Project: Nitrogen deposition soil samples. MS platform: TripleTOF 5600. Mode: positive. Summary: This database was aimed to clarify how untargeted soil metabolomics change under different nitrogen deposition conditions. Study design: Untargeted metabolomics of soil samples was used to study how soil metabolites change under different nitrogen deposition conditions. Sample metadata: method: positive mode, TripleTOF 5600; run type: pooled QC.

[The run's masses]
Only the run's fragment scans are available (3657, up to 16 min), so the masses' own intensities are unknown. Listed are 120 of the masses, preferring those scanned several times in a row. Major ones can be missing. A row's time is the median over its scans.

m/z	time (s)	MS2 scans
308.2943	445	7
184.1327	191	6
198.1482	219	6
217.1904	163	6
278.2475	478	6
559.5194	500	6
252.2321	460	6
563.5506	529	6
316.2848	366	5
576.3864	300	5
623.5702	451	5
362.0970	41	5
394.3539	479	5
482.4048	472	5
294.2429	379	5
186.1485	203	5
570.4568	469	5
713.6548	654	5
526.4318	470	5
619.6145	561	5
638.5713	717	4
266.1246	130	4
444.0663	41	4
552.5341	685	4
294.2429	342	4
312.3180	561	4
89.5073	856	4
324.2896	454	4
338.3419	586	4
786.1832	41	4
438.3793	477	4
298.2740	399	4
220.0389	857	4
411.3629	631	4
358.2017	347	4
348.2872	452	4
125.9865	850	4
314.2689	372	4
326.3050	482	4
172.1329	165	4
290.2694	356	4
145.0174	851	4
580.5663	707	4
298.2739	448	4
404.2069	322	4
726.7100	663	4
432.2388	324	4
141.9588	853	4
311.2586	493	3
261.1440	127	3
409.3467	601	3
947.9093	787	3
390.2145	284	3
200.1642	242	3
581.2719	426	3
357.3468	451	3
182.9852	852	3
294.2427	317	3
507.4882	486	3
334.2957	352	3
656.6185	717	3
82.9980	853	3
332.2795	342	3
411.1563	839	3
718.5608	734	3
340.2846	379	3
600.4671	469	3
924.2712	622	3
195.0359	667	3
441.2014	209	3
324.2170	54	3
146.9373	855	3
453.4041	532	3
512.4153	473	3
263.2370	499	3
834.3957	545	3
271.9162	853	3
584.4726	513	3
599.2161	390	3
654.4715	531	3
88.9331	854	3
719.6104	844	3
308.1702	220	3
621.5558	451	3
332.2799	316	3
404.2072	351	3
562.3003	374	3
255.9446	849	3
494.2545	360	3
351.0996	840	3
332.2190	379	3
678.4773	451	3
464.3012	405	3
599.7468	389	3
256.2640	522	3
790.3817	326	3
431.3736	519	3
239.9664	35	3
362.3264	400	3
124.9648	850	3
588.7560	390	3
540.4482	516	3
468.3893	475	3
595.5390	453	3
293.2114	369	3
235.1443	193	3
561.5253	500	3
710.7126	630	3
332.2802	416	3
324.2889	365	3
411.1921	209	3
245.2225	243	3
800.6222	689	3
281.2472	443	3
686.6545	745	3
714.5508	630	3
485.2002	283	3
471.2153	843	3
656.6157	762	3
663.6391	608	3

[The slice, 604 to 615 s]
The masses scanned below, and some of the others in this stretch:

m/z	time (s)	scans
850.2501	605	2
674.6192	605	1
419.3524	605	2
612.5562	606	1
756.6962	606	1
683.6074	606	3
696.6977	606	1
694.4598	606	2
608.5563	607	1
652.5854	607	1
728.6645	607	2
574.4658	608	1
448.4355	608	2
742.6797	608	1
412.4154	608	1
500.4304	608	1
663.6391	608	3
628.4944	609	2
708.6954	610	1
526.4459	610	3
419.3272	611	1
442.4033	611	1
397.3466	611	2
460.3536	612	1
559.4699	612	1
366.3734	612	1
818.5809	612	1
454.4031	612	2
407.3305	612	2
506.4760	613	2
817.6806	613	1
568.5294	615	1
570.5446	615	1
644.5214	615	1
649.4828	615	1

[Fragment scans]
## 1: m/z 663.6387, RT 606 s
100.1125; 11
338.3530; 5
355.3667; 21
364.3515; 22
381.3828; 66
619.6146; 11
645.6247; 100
C42H83N2O3+; most likely C42H82N2O3 as [M+H]+. No structure assigned.

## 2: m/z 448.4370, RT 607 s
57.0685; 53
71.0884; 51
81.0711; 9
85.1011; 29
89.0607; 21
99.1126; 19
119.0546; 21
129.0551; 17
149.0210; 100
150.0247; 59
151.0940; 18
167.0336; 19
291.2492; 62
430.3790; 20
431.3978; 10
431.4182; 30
Ion formula probably C26H58NO4+. A better scan would help confirm this. Some main peaks are unassigned, so the spectrum may be mixed.

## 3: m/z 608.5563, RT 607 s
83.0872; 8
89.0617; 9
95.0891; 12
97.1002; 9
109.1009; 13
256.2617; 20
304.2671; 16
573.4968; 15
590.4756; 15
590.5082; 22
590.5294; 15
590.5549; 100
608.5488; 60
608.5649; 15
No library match. Formula: undetermined. Low-mass fragments fit 109.1009 C8H13+, 97.1002 C7H13+.

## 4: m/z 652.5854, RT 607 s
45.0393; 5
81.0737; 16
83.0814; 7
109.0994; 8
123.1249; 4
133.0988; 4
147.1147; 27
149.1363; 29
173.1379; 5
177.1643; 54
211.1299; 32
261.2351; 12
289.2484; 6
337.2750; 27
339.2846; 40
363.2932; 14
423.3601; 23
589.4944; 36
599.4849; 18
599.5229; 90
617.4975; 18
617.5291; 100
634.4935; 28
Ion formula probably C40H78NO5+.

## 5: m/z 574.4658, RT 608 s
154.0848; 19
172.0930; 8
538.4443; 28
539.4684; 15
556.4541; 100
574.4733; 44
C32H64NO7+; most likely C32H63NO7 as [M+H]+. No structure assigned. Confidence 0.77.
Assigned peaks: 574.4733 = C32H64NO7+ precursor; 556.4541 = C32H62NO6+ (H2O lost); 538.4443 = C32H60NO5+ (2 H2O lost)

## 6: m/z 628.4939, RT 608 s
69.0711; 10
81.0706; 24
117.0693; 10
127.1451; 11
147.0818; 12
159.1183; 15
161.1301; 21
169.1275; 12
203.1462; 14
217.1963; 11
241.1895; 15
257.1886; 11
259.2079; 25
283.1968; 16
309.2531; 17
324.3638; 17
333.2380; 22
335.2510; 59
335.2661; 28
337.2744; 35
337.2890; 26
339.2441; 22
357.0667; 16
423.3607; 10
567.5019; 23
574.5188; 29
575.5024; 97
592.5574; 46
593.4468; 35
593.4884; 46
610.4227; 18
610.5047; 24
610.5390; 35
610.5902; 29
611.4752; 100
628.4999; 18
Ion formula probably C39H66NO5+.

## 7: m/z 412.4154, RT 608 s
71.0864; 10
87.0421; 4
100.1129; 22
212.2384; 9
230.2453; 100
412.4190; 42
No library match. Formula: undetermined. Low-mass fragments fit 100.1129 C6H14N+, 71.0864 C5H11+.

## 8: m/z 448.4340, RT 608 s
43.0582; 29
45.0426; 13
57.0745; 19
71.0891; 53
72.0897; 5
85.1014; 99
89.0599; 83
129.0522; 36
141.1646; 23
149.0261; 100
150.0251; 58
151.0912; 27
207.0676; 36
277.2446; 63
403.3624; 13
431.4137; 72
Ion formula probably C26H58NO4+. A better scan would help confirm this.

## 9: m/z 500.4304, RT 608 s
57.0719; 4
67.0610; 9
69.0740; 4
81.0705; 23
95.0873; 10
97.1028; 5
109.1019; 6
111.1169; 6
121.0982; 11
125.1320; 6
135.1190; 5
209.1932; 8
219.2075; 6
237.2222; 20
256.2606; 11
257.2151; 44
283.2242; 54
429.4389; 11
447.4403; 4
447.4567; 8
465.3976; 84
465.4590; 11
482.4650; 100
Ion formula C29H58NO5+; adduct and structure open. A better scan would help confirm this.

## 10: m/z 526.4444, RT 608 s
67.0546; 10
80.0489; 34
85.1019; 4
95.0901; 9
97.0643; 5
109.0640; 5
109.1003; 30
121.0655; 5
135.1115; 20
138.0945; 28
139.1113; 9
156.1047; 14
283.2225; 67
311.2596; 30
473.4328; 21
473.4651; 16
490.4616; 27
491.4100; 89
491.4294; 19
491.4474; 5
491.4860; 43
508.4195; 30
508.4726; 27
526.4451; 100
Ion formula probably C31H60NO5+.

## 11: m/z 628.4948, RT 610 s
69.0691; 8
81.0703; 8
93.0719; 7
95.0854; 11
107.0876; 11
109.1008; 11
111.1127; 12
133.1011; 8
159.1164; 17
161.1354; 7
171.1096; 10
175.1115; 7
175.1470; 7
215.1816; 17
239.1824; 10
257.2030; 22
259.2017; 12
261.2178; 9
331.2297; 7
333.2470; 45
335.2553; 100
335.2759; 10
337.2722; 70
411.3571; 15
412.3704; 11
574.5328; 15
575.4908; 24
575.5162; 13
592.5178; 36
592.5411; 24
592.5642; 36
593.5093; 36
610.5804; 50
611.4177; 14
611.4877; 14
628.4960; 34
Ion formula C39H66NO5+; adduct and structure open.

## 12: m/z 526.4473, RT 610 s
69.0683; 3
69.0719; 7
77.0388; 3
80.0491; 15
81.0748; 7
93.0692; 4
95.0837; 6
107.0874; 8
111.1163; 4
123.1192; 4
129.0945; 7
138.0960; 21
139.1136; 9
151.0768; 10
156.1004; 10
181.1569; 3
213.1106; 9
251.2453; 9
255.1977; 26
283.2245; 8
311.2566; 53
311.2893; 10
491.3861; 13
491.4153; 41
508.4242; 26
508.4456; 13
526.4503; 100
Ion formula probably C31H60NO5+.

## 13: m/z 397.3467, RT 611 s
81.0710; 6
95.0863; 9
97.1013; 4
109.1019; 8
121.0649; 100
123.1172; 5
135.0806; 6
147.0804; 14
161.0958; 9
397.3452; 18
C28H45O+; most likely C28H44O as [M+H]+. No structure assigned. Confidence 0.75.
Assigned peaks: 397.3452 = C28H45O+ precursor; 161.0958 = C11H13O+; 147.0804 = C10H11O+; 135.0806 = C9H11O+; 123.1172 = C9H15+; 121.0649 = C8H9O+; 109.1019 = C8H13+; 97.1013 = C7H13+; 95.0863 = C7H11+; 81.0710 = C6H9+
Chance of each structure for C28H44O [M+H]+: CC(C)C(C)CCC(C)C1CCC2C3CCC4=CC(=O)C=CC4(C)C3CCC12C (in silico): 0.10; CCC(CCC(C)C1CCC2C1CCC1C2CCC2=CC(=O)C=CC21C)C(C)C: 0.06; other: 0.84

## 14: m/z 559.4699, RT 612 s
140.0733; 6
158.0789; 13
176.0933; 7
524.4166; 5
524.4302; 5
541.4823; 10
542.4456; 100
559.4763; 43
Ion formula probably C31H63N2O6+. Confidence 0.53.
Assigned peaks: 542.4456 = C31H60NO6+ (NH3 lost); 524.4302 = C31H58NO5+ (H2O + NH3 lost)

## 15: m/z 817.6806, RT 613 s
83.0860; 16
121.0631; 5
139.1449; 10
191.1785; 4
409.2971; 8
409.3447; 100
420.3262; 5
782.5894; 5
Ion formula C58H89O2+; adduct and structure open. Confidence 0.93. Class: Steroids and steroid derivatives.
Assigned peaks: 409.3447 = C29H45O+; 191.1785 = C14H23+; 83.0860 = C6H11+

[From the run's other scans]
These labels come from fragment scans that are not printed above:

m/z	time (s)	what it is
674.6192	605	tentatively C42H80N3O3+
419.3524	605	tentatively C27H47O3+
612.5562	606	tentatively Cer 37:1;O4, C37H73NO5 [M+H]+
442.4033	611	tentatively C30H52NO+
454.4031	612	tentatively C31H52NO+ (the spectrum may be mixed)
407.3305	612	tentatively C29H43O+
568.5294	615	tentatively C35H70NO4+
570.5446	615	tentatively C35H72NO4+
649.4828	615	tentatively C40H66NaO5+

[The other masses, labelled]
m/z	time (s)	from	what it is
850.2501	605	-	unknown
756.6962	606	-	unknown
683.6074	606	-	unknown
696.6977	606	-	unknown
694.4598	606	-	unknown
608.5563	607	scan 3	unknown
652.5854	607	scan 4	tentatively C40H78NO5+
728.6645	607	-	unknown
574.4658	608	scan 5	probably C32H63NO7 [M+H]+
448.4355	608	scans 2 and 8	tentatively C26H58NO4+ (the spectrum may be mixed)
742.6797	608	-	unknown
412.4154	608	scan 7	unknown
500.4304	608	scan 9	probably C29H58NO5+
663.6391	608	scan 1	probably C42H82N2O3 [M+H]+
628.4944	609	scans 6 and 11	tentatively C39H66NO5+
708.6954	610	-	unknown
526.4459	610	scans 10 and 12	tentatively C31H60NO5+
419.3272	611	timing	probably [M+Na]+ of the molecule that gives 397.3466 (C28H44O)
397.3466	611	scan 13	probably C28H44O [M+H]+
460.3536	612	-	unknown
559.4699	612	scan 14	tentatively C31H63N2O6+
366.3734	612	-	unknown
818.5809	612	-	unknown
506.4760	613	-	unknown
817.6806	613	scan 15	C58H89O2+
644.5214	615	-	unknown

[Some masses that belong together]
- At 611 s, 2 masses probably come from one molecule, C28H44O: 397.3466 [M+H]+ and 419.3272 [M+Na]+.